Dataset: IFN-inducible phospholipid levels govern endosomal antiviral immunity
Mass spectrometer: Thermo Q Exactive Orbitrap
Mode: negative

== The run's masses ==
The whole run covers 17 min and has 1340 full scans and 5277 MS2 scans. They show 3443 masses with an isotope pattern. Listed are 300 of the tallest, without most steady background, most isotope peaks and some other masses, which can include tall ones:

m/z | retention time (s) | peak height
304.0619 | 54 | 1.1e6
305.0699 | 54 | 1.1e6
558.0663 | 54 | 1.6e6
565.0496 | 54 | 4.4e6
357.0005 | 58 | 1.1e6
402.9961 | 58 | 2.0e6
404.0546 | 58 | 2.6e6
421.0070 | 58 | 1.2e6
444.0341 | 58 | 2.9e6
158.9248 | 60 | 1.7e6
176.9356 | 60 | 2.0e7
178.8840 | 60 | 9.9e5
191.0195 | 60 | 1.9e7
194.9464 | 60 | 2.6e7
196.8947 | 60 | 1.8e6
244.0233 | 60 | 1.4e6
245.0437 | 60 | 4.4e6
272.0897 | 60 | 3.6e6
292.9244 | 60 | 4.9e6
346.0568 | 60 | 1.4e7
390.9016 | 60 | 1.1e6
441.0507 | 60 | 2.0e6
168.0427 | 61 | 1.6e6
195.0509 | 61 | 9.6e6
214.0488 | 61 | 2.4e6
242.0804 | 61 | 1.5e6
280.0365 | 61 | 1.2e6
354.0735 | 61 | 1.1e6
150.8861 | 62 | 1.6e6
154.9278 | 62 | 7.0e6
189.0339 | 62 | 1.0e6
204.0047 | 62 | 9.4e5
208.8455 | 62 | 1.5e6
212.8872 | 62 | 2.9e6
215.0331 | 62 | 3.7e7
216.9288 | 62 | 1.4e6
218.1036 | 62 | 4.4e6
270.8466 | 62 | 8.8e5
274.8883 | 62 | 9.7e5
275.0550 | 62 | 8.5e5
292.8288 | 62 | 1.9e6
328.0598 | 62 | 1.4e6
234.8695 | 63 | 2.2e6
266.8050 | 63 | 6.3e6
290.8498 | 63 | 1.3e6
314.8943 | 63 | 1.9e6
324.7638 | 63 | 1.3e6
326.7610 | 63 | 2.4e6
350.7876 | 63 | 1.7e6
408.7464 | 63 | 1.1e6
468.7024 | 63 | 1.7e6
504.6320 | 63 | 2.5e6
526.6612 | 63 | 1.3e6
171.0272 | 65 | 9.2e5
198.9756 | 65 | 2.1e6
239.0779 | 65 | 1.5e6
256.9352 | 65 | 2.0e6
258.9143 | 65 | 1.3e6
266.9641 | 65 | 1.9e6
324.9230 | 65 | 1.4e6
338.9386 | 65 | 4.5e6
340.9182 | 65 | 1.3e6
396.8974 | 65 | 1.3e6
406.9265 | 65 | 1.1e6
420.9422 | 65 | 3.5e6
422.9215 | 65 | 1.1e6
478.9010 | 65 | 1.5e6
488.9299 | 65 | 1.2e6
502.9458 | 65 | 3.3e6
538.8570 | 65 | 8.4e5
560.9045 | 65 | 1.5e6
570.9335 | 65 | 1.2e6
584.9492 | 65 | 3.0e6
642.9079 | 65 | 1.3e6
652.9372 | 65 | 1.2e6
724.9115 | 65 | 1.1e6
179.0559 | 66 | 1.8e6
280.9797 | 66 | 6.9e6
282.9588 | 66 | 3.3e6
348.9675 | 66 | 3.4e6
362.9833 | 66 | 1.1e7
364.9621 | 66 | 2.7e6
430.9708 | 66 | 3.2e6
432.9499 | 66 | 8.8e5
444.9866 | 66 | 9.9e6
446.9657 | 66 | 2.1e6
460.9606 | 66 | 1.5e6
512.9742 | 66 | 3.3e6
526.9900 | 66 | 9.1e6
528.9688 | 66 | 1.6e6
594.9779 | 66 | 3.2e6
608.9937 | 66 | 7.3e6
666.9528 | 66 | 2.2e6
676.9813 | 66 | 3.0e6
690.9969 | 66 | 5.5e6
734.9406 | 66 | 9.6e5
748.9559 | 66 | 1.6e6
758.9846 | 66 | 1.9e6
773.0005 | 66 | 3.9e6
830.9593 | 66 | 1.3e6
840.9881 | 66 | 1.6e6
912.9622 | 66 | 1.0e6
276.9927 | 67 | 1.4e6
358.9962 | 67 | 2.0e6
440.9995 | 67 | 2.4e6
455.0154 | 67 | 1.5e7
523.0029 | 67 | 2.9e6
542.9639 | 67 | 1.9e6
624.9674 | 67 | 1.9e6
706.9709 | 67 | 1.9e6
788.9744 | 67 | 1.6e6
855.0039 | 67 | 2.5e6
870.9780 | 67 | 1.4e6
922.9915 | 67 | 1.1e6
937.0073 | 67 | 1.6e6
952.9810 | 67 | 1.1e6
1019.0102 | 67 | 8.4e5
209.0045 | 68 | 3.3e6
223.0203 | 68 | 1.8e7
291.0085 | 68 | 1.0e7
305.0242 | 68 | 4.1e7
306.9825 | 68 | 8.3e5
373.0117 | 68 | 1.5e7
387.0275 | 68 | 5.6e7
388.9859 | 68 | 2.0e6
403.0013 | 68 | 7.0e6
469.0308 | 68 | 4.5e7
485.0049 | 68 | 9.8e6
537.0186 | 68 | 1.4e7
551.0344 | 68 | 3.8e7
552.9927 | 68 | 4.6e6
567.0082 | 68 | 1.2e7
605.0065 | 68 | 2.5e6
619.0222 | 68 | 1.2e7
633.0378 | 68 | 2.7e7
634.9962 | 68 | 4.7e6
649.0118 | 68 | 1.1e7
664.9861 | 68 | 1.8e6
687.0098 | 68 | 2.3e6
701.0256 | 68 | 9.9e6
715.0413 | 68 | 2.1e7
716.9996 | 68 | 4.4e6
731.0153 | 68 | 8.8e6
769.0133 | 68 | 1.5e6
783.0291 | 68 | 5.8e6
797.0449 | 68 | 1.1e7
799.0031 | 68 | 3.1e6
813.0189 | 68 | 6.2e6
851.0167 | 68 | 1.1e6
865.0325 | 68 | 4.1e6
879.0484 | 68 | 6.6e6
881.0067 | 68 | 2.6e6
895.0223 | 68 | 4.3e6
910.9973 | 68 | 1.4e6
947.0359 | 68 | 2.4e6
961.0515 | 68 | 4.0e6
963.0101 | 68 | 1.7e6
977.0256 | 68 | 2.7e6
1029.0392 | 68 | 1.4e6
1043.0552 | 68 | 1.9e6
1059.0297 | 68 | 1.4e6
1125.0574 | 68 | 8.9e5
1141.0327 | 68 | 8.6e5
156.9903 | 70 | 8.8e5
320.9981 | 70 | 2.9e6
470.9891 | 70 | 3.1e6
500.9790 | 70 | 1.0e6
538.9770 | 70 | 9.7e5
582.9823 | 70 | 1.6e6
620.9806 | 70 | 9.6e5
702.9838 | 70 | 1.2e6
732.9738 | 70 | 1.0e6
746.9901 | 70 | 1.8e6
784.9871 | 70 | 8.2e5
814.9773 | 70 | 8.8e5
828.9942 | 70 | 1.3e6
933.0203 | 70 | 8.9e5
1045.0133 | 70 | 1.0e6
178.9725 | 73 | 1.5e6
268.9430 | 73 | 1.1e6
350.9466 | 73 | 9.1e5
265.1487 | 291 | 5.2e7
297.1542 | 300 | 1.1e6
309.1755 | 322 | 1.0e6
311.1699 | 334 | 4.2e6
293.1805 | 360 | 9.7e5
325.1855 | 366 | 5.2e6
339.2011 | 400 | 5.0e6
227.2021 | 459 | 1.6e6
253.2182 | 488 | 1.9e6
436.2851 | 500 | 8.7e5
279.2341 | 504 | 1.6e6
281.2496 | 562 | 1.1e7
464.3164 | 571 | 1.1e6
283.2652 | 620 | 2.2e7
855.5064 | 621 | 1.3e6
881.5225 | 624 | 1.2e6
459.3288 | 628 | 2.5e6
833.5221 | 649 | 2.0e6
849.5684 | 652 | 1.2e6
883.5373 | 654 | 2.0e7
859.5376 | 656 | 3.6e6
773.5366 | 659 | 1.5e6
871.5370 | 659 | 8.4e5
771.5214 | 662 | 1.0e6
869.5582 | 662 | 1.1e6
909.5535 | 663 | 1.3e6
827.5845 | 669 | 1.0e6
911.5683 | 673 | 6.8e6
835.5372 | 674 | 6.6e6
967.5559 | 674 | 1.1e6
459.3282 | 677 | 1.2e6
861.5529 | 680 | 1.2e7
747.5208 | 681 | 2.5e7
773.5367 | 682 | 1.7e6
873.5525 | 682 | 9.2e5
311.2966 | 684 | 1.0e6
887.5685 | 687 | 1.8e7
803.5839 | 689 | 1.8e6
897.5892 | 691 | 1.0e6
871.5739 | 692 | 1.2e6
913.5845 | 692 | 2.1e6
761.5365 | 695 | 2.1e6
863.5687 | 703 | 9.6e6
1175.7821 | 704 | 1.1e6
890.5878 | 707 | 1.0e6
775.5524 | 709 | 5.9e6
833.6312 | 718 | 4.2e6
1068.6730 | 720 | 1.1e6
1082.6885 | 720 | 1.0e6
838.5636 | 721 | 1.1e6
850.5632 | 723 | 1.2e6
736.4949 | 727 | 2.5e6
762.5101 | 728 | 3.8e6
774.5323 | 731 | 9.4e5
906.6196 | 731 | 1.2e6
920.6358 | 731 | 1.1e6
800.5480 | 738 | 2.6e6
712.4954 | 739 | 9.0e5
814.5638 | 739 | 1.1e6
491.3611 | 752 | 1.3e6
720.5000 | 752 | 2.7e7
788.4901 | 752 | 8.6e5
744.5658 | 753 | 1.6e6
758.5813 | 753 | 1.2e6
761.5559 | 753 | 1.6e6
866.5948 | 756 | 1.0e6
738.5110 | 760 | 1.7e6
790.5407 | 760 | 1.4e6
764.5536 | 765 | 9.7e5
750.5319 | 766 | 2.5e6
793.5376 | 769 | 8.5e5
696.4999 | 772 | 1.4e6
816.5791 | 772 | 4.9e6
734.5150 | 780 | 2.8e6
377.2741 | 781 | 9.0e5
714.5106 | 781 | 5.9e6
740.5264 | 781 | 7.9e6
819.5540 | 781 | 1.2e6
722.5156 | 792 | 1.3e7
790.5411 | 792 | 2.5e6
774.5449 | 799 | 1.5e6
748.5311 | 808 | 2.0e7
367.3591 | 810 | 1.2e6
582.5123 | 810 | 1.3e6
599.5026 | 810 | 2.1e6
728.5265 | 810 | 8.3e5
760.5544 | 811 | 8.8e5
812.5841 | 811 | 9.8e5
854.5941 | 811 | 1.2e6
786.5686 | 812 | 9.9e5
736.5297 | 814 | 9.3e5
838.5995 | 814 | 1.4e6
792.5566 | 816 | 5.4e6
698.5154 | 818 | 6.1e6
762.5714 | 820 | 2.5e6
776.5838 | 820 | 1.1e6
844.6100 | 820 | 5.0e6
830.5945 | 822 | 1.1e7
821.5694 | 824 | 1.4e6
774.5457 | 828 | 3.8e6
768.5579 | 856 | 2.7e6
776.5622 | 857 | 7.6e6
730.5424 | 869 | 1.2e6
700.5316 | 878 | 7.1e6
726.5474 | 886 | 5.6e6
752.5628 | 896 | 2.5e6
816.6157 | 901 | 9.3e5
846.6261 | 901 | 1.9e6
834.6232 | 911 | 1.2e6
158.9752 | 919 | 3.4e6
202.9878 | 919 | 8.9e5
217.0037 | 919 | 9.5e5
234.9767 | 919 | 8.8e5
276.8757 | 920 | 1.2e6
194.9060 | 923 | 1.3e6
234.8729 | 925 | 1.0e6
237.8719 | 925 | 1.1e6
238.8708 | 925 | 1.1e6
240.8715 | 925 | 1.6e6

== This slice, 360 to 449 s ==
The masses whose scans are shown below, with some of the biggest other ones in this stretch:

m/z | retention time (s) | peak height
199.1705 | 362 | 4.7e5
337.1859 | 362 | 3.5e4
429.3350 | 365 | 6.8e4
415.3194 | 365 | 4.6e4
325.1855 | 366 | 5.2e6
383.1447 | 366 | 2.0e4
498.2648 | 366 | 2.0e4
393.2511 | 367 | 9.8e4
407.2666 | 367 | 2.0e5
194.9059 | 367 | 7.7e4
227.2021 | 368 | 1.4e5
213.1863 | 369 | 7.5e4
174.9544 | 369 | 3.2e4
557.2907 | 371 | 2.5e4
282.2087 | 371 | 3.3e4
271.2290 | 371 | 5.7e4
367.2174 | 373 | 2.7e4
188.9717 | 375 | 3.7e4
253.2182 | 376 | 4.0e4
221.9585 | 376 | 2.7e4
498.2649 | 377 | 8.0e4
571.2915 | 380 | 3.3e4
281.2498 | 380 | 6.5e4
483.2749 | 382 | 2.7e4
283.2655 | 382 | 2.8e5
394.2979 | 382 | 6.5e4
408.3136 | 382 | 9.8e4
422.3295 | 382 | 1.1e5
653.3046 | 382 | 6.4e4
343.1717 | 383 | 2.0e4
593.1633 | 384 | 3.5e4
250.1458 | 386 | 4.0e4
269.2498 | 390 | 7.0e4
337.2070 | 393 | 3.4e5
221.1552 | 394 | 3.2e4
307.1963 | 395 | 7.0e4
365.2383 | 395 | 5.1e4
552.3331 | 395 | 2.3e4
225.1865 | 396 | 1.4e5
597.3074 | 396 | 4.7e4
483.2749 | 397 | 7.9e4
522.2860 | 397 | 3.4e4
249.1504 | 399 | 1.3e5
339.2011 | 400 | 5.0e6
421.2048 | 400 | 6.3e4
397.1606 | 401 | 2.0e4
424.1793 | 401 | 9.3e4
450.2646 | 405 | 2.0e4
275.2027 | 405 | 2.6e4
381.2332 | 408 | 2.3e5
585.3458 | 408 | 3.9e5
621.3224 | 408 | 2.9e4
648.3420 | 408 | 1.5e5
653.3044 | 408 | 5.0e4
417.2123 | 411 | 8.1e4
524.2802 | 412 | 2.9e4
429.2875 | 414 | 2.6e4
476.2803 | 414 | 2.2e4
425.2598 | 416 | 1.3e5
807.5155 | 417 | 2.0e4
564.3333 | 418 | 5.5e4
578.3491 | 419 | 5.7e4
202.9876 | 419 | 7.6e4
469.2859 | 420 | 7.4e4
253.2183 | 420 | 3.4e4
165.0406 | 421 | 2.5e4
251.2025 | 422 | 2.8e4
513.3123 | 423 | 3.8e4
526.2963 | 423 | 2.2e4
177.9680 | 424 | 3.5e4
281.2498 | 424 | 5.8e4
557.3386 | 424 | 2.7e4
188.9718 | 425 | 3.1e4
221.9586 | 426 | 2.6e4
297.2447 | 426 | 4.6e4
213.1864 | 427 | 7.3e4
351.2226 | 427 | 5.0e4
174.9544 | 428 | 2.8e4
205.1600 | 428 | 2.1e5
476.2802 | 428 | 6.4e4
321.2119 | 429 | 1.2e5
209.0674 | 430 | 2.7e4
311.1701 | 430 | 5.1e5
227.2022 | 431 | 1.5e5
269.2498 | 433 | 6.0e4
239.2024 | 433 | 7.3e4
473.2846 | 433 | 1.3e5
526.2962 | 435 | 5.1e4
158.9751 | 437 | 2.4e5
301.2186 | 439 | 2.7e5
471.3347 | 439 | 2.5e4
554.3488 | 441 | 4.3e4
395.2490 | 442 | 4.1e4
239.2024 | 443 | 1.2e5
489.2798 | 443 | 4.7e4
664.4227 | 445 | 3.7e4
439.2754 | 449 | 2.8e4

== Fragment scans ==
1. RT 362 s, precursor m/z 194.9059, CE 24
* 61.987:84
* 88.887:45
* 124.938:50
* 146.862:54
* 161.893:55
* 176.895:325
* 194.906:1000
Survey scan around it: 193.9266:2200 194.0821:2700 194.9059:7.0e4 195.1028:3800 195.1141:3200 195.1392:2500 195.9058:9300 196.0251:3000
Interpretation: Likely inorganic or metal-containing ion.

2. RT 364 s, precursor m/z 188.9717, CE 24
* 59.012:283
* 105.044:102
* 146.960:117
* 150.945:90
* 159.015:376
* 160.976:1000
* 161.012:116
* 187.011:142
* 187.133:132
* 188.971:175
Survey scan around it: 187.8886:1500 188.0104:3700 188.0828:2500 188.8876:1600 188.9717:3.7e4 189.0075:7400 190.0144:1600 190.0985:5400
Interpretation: Precursor loses CO to 160.976, C2H2O to 146.960. Formula: undetermined. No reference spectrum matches.

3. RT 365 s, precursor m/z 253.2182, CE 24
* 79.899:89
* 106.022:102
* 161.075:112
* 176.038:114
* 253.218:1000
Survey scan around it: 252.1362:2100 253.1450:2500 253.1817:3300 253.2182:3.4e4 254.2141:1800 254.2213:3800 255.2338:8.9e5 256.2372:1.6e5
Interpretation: Tentative composition C16H29O2-.

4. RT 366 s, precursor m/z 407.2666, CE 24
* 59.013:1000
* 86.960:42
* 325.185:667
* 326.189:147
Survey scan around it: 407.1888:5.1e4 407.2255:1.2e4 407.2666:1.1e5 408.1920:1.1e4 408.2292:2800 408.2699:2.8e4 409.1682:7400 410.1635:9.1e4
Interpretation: Ion formula C20H39O8-; adduct and structure open. A better scan would help confirm this.

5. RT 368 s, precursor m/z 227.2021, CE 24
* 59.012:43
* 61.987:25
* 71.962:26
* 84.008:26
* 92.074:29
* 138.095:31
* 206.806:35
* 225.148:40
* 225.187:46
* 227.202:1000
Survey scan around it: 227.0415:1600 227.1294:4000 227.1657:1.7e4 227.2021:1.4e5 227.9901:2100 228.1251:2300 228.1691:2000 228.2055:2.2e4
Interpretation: Ion formula C14H27O2-; adduct and structure open. A better scan would help confirm this.

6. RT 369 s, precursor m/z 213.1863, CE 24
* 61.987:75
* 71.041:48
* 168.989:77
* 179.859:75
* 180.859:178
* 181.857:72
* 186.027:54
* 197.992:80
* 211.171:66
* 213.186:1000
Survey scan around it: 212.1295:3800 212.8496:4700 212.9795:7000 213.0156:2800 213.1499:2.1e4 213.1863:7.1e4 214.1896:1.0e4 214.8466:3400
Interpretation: Tentative composition C13H25O2-. A better scan would help confirm this.

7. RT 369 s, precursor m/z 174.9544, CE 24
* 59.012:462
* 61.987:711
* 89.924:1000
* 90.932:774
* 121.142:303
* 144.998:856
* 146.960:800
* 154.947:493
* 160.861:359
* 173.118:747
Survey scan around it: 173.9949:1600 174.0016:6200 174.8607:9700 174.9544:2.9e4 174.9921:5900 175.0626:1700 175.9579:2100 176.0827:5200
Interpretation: Likely inorganic or metal-containing ion.

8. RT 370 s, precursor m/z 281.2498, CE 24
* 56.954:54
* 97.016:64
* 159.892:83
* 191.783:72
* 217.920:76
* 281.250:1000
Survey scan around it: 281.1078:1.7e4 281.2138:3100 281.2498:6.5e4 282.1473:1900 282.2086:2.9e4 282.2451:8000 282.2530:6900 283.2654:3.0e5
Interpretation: Tentative composition C18H33O2-.

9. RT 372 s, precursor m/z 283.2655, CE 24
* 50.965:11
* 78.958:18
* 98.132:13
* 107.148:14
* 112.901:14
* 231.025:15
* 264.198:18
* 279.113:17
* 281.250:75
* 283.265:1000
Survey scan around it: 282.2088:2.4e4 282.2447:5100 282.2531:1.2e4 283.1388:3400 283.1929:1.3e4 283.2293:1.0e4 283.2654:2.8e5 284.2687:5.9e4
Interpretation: Tentative composition C18H35O2-.

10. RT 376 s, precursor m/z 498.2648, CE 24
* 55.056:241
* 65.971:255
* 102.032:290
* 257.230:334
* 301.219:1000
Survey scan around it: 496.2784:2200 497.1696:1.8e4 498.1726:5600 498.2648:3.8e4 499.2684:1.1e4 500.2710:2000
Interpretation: Tentatively the lipid LPE 20:5 (C25H42NO7P, [M-H]-).

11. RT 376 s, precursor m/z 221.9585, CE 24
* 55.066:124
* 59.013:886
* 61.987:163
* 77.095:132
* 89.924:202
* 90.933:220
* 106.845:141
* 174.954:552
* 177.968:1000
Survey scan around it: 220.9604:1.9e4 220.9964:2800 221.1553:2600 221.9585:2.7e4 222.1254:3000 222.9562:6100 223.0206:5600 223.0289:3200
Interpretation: Likely inorganic or metal-containing ion.

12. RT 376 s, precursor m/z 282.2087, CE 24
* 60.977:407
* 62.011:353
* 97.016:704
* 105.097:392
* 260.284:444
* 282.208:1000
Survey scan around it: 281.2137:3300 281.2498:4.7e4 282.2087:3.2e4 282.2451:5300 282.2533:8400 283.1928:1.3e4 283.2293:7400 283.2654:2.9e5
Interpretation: Tentative composition C16H28NO3-. A better scan would help confirm this.

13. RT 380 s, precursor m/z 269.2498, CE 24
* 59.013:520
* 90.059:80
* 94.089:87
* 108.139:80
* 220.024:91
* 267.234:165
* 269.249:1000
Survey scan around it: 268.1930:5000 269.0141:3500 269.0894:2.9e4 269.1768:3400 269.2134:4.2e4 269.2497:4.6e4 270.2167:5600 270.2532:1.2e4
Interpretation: Tentative composition C17H33O2-. The spectrum may be mixed.

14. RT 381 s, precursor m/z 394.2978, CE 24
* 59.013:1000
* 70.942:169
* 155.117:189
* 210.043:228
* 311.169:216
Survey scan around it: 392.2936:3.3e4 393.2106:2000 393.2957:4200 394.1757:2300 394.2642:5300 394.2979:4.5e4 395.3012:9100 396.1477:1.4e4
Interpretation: Tentative composition C23H40NO4-.

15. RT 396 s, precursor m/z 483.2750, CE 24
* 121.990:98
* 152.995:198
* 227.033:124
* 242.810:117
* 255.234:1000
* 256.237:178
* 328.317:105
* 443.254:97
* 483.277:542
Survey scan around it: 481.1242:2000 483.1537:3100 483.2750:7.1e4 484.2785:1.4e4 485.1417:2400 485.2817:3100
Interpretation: [M-H]- of LPG 16:0, C22H45O9P (rule-based lipid annotation).
Peak formulas, by exact mass:
152.995 C3H6O5P-
227.033 C6H12O7P-
255.234 C16H31O2-
483.277 C22H44O9P- precursor

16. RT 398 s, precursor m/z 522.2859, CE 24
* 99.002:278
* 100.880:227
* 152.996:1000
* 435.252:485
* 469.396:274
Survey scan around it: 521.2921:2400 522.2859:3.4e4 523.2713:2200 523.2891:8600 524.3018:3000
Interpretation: Likely the lipid LPS 18:1 (C24H46NO9P, [M-H]-).
Peak formulas, by exact mass:
152.996 C3H6O5P-
435.252 C21H40O7P- (loss of C3H5NO2)

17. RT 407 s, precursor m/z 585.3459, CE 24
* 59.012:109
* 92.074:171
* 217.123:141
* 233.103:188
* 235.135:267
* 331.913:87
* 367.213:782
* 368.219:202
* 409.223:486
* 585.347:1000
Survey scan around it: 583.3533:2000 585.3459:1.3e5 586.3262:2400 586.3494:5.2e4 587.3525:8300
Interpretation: Likely formula C34H50O8 ([M-H]-, ion C34H49O8-). Class: Benzene and substituted derivatives.
Peak formulas, by exact mass:
233.103 C10H17O6-
235.135 C14H19O3-
367.213 C20H31O6-
409.223 C22H33O7-
585.347 C34H49O8- precursor
Candidates for C34H50O8 [M-H]-, with the chance of each:
Cc1cc(CCC(=O)OCCOCCOCCOC(=O)CCc2cc(C)c(O)c(C(C)(C)C)c2)cc(C(C)(C)C)c1O (0.26)
CCCCc1cc(CCC(=O)OCCOCCOCCOC(=O)CCc2cc(C)c(O)c(CCCC)c2)cc(C)c1O (0.10)
not listed (0.64)

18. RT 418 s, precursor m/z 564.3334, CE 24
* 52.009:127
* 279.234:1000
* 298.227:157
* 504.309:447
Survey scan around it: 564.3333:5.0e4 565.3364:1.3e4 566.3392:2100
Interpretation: Likely the lipid LPC 18:2 (C26H50NO7P, [M+HCOO]-).
Peak formulas, by exact mass:
279.234 C18H31O2-
504.309 C25H47NO7P- (loss of C2H4O2)

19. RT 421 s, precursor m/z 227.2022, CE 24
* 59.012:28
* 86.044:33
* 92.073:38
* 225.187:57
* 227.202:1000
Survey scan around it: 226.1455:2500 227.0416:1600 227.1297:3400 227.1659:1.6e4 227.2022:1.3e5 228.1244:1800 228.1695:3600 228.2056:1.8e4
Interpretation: Tentative composition C14H27O2-.

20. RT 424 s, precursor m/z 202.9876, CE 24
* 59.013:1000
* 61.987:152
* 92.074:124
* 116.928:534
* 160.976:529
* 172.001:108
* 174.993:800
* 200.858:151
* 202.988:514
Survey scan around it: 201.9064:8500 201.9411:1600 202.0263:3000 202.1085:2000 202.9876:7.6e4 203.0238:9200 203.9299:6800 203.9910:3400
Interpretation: Precursor loses CO to 174.993, C2H2O to 160.976. Formula: undetermined. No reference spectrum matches.

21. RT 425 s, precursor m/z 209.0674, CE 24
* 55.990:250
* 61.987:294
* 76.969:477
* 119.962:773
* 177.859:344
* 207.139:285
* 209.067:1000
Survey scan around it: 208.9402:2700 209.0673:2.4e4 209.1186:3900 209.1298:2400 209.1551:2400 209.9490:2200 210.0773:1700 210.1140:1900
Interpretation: Likely inorganic or metal-containing ion. A better scan would help confirm this.

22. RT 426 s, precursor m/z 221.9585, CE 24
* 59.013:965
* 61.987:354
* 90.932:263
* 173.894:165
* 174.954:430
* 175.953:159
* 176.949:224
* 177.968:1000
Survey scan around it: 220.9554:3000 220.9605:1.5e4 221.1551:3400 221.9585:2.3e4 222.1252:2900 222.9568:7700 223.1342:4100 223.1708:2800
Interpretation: Likely inorganic or metal-containing ion.

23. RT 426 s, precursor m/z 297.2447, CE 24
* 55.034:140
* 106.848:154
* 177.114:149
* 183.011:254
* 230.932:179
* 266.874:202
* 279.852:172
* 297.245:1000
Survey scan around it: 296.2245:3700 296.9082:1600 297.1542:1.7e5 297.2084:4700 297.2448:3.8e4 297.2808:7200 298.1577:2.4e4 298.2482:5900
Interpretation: Tentative composition C18H33O3-. The spectrum may be mixed.

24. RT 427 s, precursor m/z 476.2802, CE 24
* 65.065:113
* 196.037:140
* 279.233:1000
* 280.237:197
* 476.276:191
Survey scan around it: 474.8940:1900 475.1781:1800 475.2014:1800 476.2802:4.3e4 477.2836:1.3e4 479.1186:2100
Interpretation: Tentatively the lipid LPE 18:2 (C23H44NO7P, [M-H]-). A better scan would help confirm this.
Peak formulas, by exact mass:
279.233 C18H31O2-
476.276 C23H43NO7P- precursor

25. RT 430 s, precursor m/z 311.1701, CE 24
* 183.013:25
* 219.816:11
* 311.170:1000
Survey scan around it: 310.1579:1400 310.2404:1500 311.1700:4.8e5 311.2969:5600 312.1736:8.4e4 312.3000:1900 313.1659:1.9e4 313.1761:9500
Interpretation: Tentative composition C17H27O3S-. A better scan would help confirm this.
Peak formulas, by exact mass:
183.013 C8H7O3S-
311.170 C17H27O3S- precursor

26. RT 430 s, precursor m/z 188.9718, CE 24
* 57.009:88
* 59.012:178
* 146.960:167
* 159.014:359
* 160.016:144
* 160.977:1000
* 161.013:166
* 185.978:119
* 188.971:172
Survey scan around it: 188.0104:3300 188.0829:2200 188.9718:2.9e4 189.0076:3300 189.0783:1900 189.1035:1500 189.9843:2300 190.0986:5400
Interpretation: Precursor loses CO to 160.977, C2H2O to 146.960. Formula: undetermined. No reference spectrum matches.

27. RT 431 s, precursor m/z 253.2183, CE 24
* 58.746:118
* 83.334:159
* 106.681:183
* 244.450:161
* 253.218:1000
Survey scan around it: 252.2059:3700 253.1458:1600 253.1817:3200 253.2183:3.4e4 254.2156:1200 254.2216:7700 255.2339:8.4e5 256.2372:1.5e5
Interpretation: Tentative composition C16H29O2-. A better scan would help confirm this.

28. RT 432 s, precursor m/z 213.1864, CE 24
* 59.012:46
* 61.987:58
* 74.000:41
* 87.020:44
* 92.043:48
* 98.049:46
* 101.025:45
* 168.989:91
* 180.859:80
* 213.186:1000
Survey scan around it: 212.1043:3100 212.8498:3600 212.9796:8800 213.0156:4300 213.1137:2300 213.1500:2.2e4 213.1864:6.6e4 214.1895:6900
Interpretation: Likely inorganic or metal-containing ion. A better scan would help confirm this.

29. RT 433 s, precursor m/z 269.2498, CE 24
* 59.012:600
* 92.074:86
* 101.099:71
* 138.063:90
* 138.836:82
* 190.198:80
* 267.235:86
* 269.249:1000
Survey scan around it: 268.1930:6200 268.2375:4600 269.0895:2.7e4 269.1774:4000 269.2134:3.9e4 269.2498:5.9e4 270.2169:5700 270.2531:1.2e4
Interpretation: Likely formula C17H34O2 ([M-H]-, ion C17H33O2-). The spectrum may be mixed.

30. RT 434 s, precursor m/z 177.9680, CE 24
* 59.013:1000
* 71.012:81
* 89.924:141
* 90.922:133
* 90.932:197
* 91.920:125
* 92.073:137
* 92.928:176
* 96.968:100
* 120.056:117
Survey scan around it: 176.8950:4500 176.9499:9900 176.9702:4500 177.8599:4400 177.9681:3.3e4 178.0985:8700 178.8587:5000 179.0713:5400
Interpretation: Likely inorganic or metal-containing ion.

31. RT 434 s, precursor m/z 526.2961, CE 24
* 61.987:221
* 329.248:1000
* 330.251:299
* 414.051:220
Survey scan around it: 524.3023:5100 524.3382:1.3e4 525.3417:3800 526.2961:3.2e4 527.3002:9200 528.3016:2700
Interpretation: Tentative composition C27H45NO7P-.

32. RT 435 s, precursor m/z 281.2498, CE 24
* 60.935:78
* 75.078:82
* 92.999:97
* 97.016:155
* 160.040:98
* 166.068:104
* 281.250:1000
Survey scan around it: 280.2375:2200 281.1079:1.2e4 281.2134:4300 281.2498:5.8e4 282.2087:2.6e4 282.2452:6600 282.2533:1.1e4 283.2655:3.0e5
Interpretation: Tentative composition C18H33O2-.

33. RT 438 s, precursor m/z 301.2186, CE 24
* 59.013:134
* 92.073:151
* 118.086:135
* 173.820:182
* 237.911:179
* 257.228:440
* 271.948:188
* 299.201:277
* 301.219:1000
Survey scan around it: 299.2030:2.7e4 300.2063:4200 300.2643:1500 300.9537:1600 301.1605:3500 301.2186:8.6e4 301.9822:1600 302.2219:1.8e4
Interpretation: Likely formula C20H30O2 ([M-H]-, ion C20H29O2-).

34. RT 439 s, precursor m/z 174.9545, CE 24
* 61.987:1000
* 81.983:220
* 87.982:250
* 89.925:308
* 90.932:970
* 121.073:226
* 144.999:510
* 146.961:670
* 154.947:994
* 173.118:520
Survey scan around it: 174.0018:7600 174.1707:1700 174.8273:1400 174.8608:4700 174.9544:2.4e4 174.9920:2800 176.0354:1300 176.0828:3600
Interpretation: Likely inorganic or metal-containing ion.

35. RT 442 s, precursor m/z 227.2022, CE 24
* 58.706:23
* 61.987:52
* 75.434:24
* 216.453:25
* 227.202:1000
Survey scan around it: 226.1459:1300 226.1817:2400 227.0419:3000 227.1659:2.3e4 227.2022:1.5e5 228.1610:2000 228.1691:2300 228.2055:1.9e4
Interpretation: Tentative composition C14H27O2-. A better scan would help confirm this.

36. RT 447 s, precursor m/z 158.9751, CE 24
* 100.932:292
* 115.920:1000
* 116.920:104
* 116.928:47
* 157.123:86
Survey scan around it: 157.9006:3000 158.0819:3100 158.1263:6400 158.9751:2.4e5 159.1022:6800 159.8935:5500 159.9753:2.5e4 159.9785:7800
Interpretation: Likely inorganic or metal-containing ion.

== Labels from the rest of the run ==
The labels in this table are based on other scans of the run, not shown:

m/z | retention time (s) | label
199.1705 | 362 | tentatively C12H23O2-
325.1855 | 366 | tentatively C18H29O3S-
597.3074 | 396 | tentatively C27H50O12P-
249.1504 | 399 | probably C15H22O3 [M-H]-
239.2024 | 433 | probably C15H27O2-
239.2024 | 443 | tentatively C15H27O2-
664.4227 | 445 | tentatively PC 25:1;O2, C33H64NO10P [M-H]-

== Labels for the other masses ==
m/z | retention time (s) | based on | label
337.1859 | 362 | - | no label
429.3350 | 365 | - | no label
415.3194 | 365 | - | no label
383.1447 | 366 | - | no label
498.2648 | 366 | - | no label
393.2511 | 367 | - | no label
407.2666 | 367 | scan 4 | probably C20H39O8-
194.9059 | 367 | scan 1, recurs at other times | probably an inorganic or metal-containing ion (perhaps background, or a peak's tail)
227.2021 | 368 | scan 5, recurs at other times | probably C14H27O2- (perhaps background, or a peak's tail)
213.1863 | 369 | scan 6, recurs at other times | tentatively C13H25O2- (perhaps background, or a peak's tail)
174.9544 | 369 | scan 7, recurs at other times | probably an inorganic or metal-containing ion (perhaps background, or a peak's tail)
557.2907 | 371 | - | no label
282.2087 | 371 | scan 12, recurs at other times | tentatively C16H28NO3- (perhaps background, or a peak's tail)
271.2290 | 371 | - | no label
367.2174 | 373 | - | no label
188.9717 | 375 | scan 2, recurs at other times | no label (perhaps background, or a peak's tail)
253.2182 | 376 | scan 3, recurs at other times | tentatively C16H29O2- (perhaps background, or a peak's tail)
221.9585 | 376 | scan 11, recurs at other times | probably an inorganic or metal-containing ion (perhaps background, or a peak's tail)
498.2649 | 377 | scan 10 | tentatively LPE 20:5, C25H42NO7P [M-H]-
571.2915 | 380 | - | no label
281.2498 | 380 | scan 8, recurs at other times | tentatively C18H33O2- (perhaps background, or a peak's tail)
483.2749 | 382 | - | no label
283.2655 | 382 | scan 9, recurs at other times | tentatively C18H35O2- (perhaps background, or a peak's tail)
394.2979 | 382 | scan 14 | tentatively C23H40NO4-
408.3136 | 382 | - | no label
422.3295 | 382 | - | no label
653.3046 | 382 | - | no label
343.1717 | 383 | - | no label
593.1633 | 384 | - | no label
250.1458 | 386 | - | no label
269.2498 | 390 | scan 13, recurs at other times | tentatively C17H33O2- (the spectrum may be mixed) (perhaps background, or a peak's tail)
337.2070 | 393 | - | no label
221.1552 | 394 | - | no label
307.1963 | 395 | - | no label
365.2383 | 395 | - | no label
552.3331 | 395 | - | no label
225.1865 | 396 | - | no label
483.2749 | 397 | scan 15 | LPG 16:0, C22H45O9P [M-H]-
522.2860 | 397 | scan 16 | likely LPS 18:1, C24H46NO9P [M-H]-
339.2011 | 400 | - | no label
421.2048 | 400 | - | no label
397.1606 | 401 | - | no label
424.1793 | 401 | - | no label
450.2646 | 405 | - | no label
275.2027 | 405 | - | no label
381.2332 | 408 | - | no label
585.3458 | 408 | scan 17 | probably C34H50O8 [M-H]-
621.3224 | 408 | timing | probably [M+Cl]- of the molecule that gives 585.3458 (C34H50O8)
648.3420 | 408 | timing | probably [M+NO3]- of the molecule that gives 585.3458 (C34H50O8)
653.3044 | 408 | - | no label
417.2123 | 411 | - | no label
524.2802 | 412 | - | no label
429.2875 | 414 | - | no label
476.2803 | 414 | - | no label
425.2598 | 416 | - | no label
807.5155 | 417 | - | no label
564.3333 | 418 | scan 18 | likely LPC 18:2, C26H50NO7P [M+HCOO]-
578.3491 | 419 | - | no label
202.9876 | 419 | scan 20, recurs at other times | no label (perhaps background, or a peak's tail)
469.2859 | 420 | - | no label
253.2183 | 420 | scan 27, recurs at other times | tentatively C16H29O2- (perhaps background, or a peak's tail)
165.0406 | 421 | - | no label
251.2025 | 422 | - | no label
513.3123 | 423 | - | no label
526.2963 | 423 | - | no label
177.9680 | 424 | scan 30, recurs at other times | probably an inorganic or metal-containing ion (perhaps background, or a peak's tail)
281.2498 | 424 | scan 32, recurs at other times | tentatively C18H33O2- (perhaps background, or a peak's tail)
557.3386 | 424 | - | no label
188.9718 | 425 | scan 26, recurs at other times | no label (perhaps background, or a peak's tail)
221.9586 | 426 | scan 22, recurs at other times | probably an inorganic or metal-containing ion (perhaps background, or a peak's tail)
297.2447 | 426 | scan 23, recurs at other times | tentatively C18H33O3- (the spectrum may be mixed) (perhaps background, or a peak's tail)
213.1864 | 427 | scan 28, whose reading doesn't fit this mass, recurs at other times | no label (perhaps background, or a peak's tail)
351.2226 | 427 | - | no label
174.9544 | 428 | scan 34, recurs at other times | probably an inorganic or metal-containing ion (perhaps background, or a peak's tail)
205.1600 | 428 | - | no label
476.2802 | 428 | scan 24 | tentatively LPE 18:2, C23H44NO7P [M-H]-
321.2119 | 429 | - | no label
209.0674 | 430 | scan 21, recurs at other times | probably an inorganic or metal-containing ion (perhaps background, or a peak's tail)
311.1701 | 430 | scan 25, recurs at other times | tentatively C17H27O3S- (perhaps background, or a peak's tail)
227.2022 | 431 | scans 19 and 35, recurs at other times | tentatively C14H27O2- (perhaps background, or a peak's tail)
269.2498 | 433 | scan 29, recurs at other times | probably C17H34O2 [M-H]- (the spectrum may be mixed) (perhaps background, or a peak's tail)
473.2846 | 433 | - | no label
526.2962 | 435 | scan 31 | tentatively C27H45NO7P-
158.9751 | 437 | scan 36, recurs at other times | probably an inorganic or metal-containing ion (perhaps background, or a peak's tail)
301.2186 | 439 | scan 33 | probably C20H30O2 [M-H]-
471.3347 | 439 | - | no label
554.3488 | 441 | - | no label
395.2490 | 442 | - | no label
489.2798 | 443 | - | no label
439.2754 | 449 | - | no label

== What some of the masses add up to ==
- At 408 s, 3 masses probably come from one molecule, C34H50O8: 585.3458 [M-H]-, 621.3224 [M+Cl]- and 648.3420 [M+NO3]-.